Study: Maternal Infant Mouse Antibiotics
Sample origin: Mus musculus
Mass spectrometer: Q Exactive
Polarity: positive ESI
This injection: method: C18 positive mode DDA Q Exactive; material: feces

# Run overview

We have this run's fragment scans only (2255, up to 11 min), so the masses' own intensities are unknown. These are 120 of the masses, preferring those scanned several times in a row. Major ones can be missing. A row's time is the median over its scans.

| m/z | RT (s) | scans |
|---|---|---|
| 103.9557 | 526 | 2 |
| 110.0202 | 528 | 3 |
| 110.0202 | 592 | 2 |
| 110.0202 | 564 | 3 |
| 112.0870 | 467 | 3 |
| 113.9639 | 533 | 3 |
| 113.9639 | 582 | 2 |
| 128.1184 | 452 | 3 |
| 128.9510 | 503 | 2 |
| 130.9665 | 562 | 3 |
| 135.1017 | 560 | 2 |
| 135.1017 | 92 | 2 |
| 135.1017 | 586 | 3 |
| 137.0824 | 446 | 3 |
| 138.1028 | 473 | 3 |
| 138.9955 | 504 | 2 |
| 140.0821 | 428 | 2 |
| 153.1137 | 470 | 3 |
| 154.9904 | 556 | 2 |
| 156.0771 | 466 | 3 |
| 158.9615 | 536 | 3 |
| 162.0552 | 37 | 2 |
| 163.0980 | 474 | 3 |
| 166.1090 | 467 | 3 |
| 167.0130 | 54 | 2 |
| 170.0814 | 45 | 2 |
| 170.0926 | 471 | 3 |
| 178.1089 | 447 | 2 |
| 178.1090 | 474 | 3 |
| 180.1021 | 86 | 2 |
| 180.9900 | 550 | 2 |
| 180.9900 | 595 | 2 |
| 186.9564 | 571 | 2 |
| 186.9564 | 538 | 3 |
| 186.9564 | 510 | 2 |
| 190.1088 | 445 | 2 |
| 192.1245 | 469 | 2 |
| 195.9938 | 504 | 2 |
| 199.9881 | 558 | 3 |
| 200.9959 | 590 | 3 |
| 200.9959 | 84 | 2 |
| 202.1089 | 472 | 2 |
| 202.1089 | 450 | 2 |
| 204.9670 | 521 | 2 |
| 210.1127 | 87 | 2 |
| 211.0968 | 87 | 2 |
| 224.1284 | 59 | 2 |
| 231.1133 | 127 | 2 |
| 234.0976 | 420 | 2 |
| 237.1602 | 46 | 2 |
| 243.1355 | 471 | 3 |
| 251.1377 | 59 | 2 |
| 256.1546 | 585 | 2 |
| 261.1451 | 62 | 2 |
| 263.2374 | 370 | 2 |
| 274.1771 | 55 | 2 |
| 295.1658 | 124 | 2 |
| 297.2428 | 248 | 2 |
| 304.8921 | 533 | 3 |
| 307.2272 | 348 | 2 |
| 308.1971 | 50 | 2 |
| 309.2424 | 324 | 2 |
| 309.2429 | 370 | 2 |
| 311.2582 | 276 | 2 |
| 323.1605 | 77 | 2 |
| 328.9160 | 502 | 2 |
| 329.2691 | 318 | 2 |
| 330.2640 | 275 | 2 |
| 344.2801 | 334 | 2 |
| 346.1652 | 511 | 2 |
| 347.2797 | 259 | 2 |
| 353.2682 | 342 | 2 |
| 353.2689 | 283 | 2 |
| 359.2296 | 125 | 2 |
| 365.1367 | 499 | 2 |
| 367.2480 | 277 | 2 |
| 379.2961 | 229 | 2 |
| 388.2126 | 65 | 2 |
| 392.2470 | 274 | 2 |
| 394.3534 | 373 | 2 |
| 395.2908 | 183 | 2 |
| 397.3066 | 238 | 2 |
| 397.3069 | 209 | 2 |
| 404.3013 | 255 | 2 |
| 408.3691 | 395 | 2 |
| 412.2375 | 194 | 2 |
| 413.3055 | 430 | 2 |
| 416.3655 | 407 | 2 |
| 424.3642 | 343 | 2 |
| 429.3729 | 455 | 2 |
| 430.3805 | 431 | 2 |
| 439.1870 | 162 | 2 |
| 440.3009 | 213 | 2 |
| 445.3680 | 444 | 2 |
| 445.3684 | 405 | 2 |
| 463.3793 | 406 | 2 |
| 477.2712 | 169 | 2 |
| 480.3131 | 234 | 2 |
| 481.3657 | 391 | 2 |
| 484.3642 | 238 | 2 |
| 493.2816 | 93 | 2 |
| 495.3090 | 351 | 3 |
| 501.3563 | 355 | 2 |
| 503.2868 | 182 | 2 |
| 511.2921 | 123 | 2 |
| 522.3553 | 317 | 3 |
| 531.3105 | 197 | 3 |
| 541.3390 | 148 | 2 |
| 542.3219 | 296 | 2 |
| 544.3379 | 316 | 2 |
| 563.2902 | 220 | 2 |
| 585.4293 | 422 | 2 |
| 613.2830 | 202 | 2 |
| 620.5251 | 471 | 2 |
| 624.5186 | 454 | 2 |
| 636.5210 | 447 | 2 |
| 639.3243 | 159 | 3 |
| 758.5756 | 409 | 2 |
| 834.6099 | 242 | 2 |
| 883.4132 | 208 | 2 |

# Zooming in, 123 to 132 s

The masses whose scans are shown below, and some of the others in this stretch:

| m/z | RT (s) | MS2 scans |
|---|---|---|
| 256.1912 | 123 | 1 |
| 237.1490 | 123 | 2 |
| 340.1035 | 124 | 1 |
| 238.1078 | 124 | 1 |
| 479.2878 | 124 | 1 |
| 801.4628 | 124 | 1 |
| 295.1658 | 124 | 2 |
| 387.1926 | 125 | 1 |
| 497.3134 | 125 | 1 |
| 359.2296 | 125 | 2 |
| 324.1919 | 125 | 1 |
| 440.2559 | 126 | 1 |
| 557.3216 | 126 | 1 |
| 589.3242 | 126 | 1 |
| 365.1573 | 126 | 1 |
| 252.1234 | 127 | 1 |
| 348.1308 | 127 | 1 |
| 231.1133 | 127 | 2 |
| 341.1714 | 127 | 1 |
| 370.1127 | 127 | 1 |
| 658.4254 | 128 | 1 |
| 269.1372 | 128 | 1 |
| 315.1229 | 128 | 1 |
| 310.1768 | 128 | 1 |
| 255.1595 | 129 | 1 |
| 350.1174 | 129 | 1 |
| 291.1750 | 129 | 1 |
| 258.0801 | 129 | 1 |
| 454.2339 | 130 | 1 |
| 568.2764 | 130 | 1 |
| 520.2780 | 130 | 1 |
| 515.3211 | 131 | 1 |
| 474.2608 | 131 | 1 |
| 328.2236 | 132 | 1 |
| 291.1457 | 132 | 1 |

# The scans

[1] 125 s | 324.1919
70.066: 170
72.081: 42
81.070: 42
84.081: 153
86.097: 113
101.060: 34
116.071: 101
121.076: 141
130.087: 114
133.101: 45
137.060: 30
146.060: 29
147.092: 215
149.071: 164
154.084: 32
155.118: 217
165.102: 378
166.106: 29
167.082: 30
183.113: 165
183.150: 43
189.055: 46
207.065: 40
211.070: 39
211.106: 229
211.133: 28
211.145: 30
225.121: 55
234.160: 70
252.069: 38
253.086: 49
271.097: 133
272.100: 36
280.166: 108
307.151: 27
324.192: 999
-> Best ion formula, uncertain: C16H26N3O4+. A better scan would help confirm this. Estimated probability 0.69.
Fragment ions:
324.192 C16H26N3O4+ (precursor)
280.166 C14H22N3O3+
234.160 C13H20N3O+
211.145 C11H19N2O2+
211.133 C12H19O3+
207.065 C11H11O4+
183.150 C10H19N2O+
183.113 C9H15N2O2+
167.082 C8H11N2O2+
165.102 C9H13N2O+
155.118 C8H15N2O+
149.071 C8H9N2O+
147.092 C9H11N2+
146.060 C9H8NO+
137.060 C8H9O2+
133.101 C10H13+
130.087 C6H12NO2+
121.076 C7H9N2+
116.071 C5H10NO2+
101.060 C5H9O2+
86.097 C5H12N+
84.081 C5H10N+
81.070 C6H9+
72.081 C4H10N+
70.066 C4H8N+

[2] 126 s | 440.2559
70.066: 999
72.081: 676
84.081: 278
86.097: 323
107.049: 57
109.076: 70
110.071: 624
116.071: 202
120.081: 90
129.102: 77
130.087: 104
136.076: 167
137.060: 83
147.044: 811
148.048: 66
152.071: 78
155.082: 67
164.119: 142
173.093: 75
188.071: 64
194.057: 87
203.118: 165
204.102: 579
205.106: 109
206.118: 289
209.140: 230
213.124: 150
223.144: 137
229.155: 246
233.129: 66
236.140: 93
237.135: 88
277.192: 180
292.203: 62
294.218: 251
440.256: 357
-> Best ion formula, uncertain: C25H34N3O4+. Estimated probability 0.59.
Fragment ions:
440.256 C25H34N3O4+ (precursor)
294.218 C16H28N3O2+
292.203 C16H26N3O2+
277.192 C16H25N2O2+
236.140 C12H18N3O2+
233.129 C13H17N2O2+
229.155 C11H21N2O3+
223.144 C12H19N2O2+
213.124 C10H17N2O3+
206.118 C12H16NO2+
204.102 C12H14NO2+
203.118 C12H15N2O+
194.057 C8H8N3O3+
188.071 C11H10NO2+
173.093 C7H13N2O3+
164.119 C9H14N3+
155.082 C7H11N2O2+
152.071 C8H10NO2+
147.044 C9H7O2+
137.060 C8H9O2+
136.076 C8H10NO+
130.087 C6H12NO2+
129.102 C6H13N2O+
120.081 C8H10N+
116.071 C5H10NO2+
110.071 C5H8N3+
109.076 C6H9N2+
107.049 C7H7O+
86.097 C5H12N+
84.081 C5H10N+
72.081 C4H10N+
70.066 C4H8N+
Structure candidates for C25H33N3O4 [M+H]+, most likely first:
O=C(C=Cc1ccc(O)cc1)NCCCCNCCCNC(=O)CCc1ccc(O)cc1 (in silico), p=0.09
NCCCCN(CCCNC(=O)CCc1ccc(O)cc1)C(=O)C=Cc1ccc(O)cc1 (in silico), p=0.03
other, p=0.88

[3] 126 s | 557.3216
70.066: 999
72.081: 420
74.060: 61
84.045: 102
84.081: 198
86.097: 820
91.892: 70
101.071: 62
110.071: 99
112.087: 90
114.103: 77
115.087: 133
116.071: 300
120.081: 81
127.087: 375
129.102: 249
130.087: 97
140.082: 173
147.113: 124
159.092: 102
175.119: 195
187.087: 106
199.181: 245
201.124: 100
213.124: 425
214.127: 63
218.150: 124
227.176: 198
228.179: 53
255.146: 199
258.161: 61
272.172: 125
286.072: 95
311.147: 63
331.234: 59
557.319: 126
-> By mass alone: 159.092 C10H11N2+, 147.113 C6H15N2O2+, 140.082 C6H10N3O+, 130.087 C6H12NO2+, 129.102 C6H13N2O+, 127.087 C6H11N2O+, 120.081 C8H10N+, 116.071 C5H10NO2+, 115.087 C5H11N2O+, 114.103 C5H12N3+, 112.087 C5H10N3+, 110.071 C5H8N3+, 101.071 C4H9N2O+, 86.097 C5H12N+, 84.081 C5H10N+, 84.045 C4H6NO+, 74.060 C3H8NO+, 72.081 C4H10N+, 70.066 C4H8N+. Formula: undetermined. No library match.

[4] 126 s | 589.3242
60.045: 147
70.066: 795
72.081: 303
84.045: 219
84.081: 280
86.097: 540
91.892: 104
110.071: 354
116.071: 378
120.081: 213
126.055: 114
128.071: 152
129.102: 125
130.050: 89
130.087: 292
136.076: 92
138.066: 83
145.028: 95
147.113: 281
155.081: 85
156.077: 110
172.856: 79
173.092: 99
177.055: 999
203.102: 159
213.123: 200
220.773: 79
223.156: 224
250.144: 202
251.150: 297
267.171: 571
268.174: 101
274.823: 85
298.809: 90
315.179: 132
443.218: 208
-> By mass alone: 173.092 C7H13N2O3+, 156.077 C6H10N3O2+, 155.081 C7H11N2O2+, 147.113 C6H15N2O2+, 138.066 C6H8N3O+, 136.076 C8H10NO+, 130.087 C6H12NO2+, 130.050 C5H8NO3+, 129.102 C6H13N2O+, 128.071 C6H10NO2+, 126.055 C6H8NO2+, 120.081 C8H10N+, 116.071 C5H10NO2+, 110.071 C5H8N3+, 86.097 C5H12N+, 84.081 C5H10N+, 84.045 C4H6NO+, 72.081 C4H10N+, 70.066 C4H8N+, 60.045 C2H6NO+. Tentative formulas, best first: C30H45N4O8+ 0.26. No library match.

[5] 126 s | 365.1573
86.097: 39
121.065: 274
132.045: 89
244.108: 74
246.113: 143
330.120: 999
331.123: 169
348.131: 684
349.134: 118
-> Best ion formula, uncertain: C15H21N6O5+. Estimated probability 0.71.
Fragment ions:
348.131 C15H18N5O5+
330.120 C15H16N5O4+
244.108 C13H14N3O2+
132.045 C8H6NO+
121.065 C8H9O+

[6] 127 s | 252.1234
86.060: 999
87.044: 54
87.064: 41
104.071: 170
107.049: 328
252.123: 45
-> Composition C13H18NO4+; not identified further. Estimated probability 1.00. Likely class: Carboxylic acids and derivatives.
Fragment ions:
252.123 C13H18NO4+ (precursor)
107.049 C7H7O+
104.071 C4H10NO2+
87.044 C4H7O2+
86.060 C4H8NO+

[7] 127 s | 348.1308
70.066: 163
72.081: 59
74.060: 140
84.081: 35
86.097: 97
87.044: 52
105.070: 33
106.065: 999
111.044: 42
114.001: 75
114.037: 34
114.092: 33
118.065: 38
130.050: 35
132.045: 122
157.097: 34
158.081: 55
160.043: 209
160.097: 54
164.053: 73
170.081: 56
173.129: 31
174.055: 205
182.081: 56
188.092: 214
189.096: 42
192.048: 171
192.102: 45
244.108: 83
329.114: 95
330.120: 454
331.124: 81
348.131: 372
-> Neutral losses: H2O to 330.120. By mass alone: 170.081 C8H12NO3+, 160.097 C7H14NO3+, 158.081 C7H12NO3+, 106.065 C7H8N+, 87.044 C4H7O2+, 86.097 C5H12N+, 74.060 C3H8NO+, 72.081 C4H10N+, 70.066 C4H8N+. Formula: undetermined. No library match.

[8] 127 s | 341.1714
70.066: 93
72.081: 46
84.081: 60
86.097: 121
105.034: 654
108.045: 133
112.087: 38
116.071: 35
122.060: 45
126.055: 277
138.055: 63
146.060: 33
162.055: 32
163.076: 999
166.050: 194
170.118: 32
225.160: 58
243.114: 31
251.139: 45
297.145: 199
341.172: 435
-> Best ion formula, uncertain: C16H25N2O6+. Estimated probability 0.50.
Fragment ions:
341.172 C16H25N2O6+ (precursor)
297.145 C14H21N2O5+
251.139 C13H19N2O3+
225.160 C12H21N2O2+
166.050 C8H8NO3+
163.076 C10H11O2+
138.055 C7H8NO2+
126.055 C6H8NO2+
122.060 C7H8NO+
108.045 C6H6NO+
105.034 C7H5O+
86.097 C5H12N+
84.081 C5H10N+
72.081 C4H10N+
70.066 C4H8N+

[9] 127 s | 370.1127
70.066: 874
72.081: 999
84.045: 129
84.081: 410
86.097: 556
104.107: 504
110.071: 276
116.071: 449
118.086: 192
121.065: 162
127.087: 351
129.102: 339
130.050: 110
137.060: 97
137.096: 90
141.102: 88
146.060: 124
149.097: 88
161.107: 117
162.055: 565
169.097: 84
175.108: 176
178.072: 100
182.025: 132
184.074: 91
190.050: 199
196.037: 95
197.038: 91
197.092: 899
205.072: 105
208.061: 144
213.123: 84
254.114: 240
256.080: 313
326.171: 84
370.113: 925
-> Best ion formula, uncertain: C15H17N5NaO5+. Another ion of the same compound would help confirm this. Estimated probability 0.70.
Fragment ions:
370.113 C15H17N5NaO5+ (precursor)
256.080 C9H12N4O5+•
254.114 C11H16N3O4+
208.061 C10H10NO4+
205.072 C9H9N4O2+
197.092 C9H13N2O3+
196.037 C10H7NNaO2+
190.050 C10H8NO3+
169.097 C8H13N2O2+
162.055 C9H8NO2+
161.107 C10H13N2+
149.097 C10H13O+
146.060 C9H8NO+
141.102 C7H13N2O+
137.096 C9H13O+
137.060 C8H9O2+
130.050 C5H8NO3+
129.102 C6H13N2O+
127.087 C6H11N2O+
121.065 C8H9O+
118.086 C5H12NO2+
116.071 C5H10NO2+
110.071 C5H8N3+
86.097 C5H12N+
84.081 C5H10N+
84.045 C4H6NO+
72.081 C4H10N+
70.066 C4H8N+

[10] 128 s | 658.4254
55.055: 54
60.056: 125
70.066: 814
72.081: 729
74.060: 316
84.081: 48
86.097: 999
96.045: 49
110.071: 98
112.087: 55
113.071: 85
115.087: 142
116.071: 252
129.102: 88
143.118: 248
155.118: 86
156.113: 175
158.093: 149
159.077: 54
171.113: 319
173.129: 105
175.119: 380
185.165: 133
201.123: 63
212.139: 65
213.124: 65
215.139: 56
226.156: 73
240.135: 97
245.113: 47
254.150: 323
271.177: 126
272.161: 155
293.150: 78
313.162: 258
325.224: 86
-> Likely formula C29H55N9O8 ([M+H]+, ion C29H56N9O8+). Estimated probability 0.98. Likely class: Polypeptides.
Fragment ions:
313.162 C12H21N6O4+
293.150 C15H21N2O4+
272.161 C12H22N3O4+
271.177 C12H23N4O3+
254.150 C12H20N3O3+
245.113 C10H17N2O5+
240.135 C11H18N3O3+
226.156 C11H20N3O2+
215.139 C10H19N2O3+
213.124 C10H17N2O3+
212.139 C10H18N3O2+
201.123 C9H17N2O3+
185.165 C10H21N2O+
175.119 C6H15N4O2+
173.129 C8H17N2O2+
171.113 C8H15N2O2+
159.077 C6H11N2O3+
158.093 C6H12N3O2+
156.113 C7H14N3O+
155.118 C8H15N2O+
143.118 C7H15N2O+
129.102 C6H13N2O+
116.071 C5H10NO2+
115.087 C5H11N2O+
113.071 C5H9N2O+
112.087 C5H10N3+
110.071 C5H8N3+
96.045 C5H6NO+
86.097 C5H12N+
84.081 C5H10N+
74.060 C3H8NO+
72.081 C4H10N+
70.066 C4H8N+
55.055 C4H7+

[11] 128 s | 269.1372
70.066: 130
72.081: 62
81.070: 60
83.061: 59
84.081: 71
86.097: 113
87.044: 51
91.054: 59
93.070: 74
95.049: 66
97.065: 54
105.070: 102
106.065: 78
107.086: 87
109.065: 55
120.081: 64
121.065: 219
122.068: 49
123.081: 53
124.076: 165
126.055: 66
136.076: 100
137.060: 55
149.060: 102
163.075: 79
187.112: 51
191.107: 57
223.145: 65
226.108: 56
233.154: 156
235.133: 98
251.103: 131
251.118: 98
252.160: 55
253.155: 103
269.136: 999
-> By mass alone: 137.060 C8H9O2+, 136.076 C8H10NO+, 124.076 C7H10NO+, 123.081 C8H11O+, 121.065 C8H9O+, 120.081 C8H10N+, 109.065 C7H9O+, 107.086 C8H11+, 106.065 C7H8N+, 105.070 C8H9+, 97.065 C6H9O+, 95.049 C6H7O+, 93.070 C7H9+, 91.054 C7H7+, 87.044 C4H7O2+, 86.097 C5H12N+, 84.081 C5H10N+, 83.061 C4H7N2+, 81.070 C6H9+, 72.081 C4H10N+, 70.066 C4H8N+. Formula: undetermined. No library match.

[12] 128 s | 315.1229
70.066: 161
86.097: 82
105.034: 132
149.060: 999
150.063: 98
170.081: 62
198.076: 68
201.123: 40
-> By mass alone: 170.081 C8H12NO3+, 86.097 C5H12N+, 70.066 C4H8N+. Formula: undetermined. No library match.

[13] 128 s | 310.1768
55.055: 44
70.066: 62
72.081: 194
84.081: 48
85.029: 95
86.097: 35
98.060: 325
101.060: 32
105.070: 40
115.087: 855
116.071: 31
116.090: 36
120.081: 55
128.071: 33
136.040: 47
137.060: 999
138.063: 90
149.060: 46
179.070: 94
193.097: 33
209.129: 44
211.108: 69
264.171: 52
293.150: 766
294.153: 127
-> Likely formula C15H23N3O4 ([M+H]+, ion C15H24N3O4+). Estimated probability 0.80.
Fragment ions:
293.150 C15H21N2O4+
264.171 C14H22N3O2+
211.108 C10H15N2O3+
209.129 C11H17N2O2+
179.070 C10H11O3+
149.060 C9H9O2+
137.060 C8H9O2+
136.040 C7H6NO2+
120.081 C8H10N+
115.087 C5H11N2O+
105.070 C8H9+
98.060 C5H8NO+
85.029 C4H5O2+
84.081 C5H10N+
72.081 C4H10N+
70.066 C4H8N+
55.055 C4H7+
Structure candidates for C15H23N3O4 [M+H]+, most likely first:
COc1cc(CCC(=O)NCCCCNC(N)=O)ccc1O (in silico), p=0.12
other, p=0.88

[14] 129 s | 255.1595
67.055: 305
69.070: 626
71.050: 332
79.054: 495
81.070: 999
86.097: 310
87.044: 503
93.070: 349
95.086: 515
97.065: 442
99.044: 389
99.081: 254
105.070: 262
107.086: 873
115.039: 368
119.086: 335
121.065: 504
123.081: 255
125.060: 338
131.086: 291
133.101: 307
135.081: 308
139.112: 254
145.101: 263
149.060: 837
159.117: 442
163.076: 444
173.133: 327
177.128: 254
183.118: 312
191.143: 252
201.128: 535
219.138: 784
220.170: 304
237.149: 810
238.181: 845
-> Neutral losses: H2O to 237.149, 2 H2O to 219.138, 3 H2O to 201.128, CH2O2 + H2O to 191.143. By mass alone: 139.112 C9H15O+, 135.081 C9H11O+, 133.101 C10H13+, 125.060 C7H9O2+, 123.081 C8H11O+, 121.065 C8H9O+, 119.086 C9H11+, 115.039 C5H7O3+, 107.086 C8H11+, 105.070 C8H9+, 99.081 C6H11O+, 99.044 C5H7O2+, 97.065 C6H9O+, 95.086 C7H11+, 93.070 C7H9+, 87.044 C4H7O2+, 86.097 C5H12N+, 81.070 C6H9+, 79.054 C6H7+, 71.050 C4H7O+, 69.070 C5H9+, 67.055 C5H7+. Formula: undetermined. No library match.

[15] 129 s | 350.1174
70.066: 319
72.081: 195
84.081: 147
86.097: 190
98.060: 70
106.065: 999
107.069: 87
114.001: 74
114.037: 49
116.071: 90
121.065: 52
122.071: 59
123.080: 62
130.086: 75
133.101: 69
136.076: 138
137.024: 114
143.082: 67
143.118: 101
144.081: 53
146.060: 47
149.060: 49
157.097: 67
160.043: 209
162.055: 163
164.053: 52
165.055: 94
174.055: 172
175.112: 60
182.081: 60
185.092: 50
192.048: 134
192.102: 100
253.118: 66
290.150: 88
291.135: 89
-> Likely Ampicillin, CC1(C)SC2C(NC(=O)C(N)c3ccccc3)C(=O)N2C1C(=O)O or a close isomer (C16H19N3O4S, [M+H]+). Estimated probability 0.76.
Fragment ions:
291.135 C15H19N2O4+
290.150 C15H20N3O3+
192.102 C11H14NO2+
192.048 C10H10NOS+
185.092 C8H13N2O3+
182.081 C9H12NO3+
175.112 C12H15O+
174.055 C10H8NO2+
165.055 C9H9O3+
164.053 C9H10NS+
162.055 C9H8NO2+
160.043 C6H10NO2S+
157.097 C7H13N2O2+
149.060 C9H9O2+
146.060 C9H8NO+
144.081 C10H10N+
143.118 C7H15N2O+
143.082 C6H11N2O2+
137.024 C7H5O3+
136.076 C8H10NO+
133.101 C10H13+
130.086 C6H12NO2+
122.071 C6H8N3+
121.065 C8H9O+
116.071 C5H10NO2+
114.037 C5H8NS+
114.001 C4H4NOS+
106.065 C7H8N+
98.060 C5H8NO+
86.097 C5H12N+
84.081 C5H10N+
72.081 C4H10N+
70.066 C4H8N+
Structure candidates for C16H19N3O4S [M+H]+, most likely first:
Ampicillin, CC1(C)SC2C(NC(=O)C(N)c3ccccc3)C(=O)N2C1C(=O)O, p=0.46
CC1(C)SC(=O)C(NC(=O)C(N)c2ccccc2)=CNC1C(=O)O, p=0.04
other, p=0.50

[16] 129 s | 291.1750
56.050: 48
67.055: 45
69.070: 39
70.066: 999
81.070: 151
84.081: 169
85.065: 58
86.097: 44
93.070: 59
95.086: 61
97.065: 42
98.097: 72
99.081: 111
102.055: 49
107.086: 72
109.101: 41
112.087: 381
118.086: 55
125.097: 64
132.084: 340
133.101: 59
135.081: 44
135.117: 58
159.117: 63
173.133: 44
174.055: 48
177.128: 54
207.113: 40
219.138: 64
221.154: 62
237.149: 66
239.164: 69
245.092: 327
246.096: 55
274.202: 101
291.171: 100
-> Likely formula C13H26N2O3S ([M+H]+, ion C13H27N2O3S+). Estimated probability 0.84. Likely class: Carboxylic acids and derivatives. A better scan would help confirm this.
Fragment ions:
291.171 C13H27N2O3S+ (precursor)
177.128 C12H17O+
159.117 C12H15+
135.117 C10H15+
135.081 C9H11O+
133.101 C10H13+
132.084 C6H14NS+
125.097 C8H13O+
118.086 C5H12NO2+
109.101 C8H13+
107.086 C8H11+
102.055 C4H8NO2+
99.081 C6H11O+
98.097 C6H12N+
97.065 C6H9O+
95.086 C7H11+
93.070 C7H9+
86.097 C5H12N+
85.065 C5H9O+
84.081 C5H10N+
81.070 C6H9+
70.066 C4H8N+
67.055 C5H7+
56.050 C3H6N+

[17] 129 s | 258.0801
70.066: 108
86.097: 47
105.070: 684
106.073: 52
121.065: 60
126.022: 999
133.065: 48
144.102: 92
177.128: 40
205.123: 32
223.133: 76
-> Likely formula C11H15NO4S ([M+H]+, ion C11H16NO4S+). Estimated probability 0.96.
Fragment ions:
144.102 C7H14NO2+
133.065 C9H9O+
126.022 C2H8NO3S+
121.065 C8H9O+
105.070 C8H9+
86.097 C5H12N+
70.066 C4H8N+
Structure candidates for C11H15NO4S [M+H]+, most likely first:
O=C(CCc1ccccc1)NCCS(=O)(=O)O (in silico), p=0.09
other, p=0.91

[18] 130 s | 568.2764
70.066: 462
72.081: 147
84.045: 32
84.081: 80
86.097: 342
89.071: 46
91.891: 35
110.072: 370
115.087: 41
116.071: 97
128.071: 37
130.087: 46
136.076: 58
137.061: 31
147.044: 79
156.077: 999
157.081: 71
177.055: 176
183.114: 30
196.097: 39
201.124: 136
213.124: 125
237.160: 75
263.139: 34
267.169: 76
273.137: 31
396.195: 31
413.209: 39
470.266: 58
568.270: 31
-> By mass alone: 156.077 C6H10N3O2+, 136.076 C8H10NO+, 116.071 C5H10NO2+, 110.072 C5H8N3+, 86.097 C5H12N+, 84.081 C5H10N+, 72.081 C4H10N+, 70.066 C4H8N+. Formula: undetermined. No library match.

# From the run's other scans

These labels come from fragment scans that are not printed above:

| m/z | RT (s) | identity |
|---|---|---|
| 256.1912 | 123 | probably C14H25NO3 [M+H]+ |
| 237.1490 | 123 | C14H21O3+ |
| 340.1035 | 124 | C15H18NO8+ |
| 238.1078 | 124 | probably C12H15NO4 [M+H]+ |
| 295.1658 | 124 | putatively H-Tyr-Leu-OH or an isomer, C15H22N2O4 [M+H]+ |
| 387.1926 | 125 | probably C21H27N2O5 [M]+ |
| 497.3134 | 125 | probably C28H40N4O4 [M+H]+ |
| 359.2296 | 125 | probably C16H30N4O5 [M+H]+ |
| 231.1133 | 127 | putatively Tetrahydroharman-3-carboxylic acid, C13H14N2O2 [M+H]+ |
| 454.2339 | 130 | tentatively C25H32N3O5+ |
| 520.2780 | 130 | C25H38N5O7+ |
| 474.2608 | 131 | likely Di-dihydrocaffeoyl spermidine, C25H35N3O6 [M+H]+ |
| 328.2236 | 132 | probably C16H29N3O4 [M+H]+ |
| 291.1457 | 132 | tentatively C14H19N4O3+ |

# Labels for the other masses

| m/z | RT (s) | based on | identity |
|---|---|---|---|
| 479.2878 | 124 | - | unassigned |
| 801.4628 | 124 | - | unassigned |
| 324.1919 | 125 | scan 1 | tentatively C16H26N3O4+ |
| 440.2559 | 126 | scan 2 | tentatively C25H34N3O4+ |
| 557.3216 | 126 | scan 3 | unassigned |
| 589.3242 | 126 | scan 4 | unassigned |
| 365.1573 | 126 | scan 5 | tentatively C15H21N6O5+ |
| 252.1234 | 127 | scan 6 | C13H18NO4+ |
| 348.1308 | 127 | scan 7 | unassigned |
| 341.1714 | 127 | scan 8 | tentatively C16H25N2O6+ |
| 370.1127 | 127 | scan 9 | tentatively C15H17N5NaO5+ |
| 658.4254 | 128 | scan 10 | probably C29H55N9O8 [M+H]+ |
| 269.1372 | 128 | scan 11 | unassigned |
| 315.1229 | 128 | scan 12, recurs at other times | unassigned (perhaps background, or a peak's tail) |
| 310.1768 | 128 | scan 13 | probably C15H23N3O4 [M+H]+ |
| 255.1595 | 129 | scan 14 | unassigned |
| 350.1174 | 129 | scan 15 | likely Ampicillin or an isomer, C16H19N3O4S [M+H]+ |
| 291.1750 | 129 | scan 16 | probably C13H26N2O3S [M+H]+ |
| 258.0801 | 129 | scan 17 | probably C11H15NO4S [M+H]+ |
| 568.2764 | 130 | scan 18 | unassigned |
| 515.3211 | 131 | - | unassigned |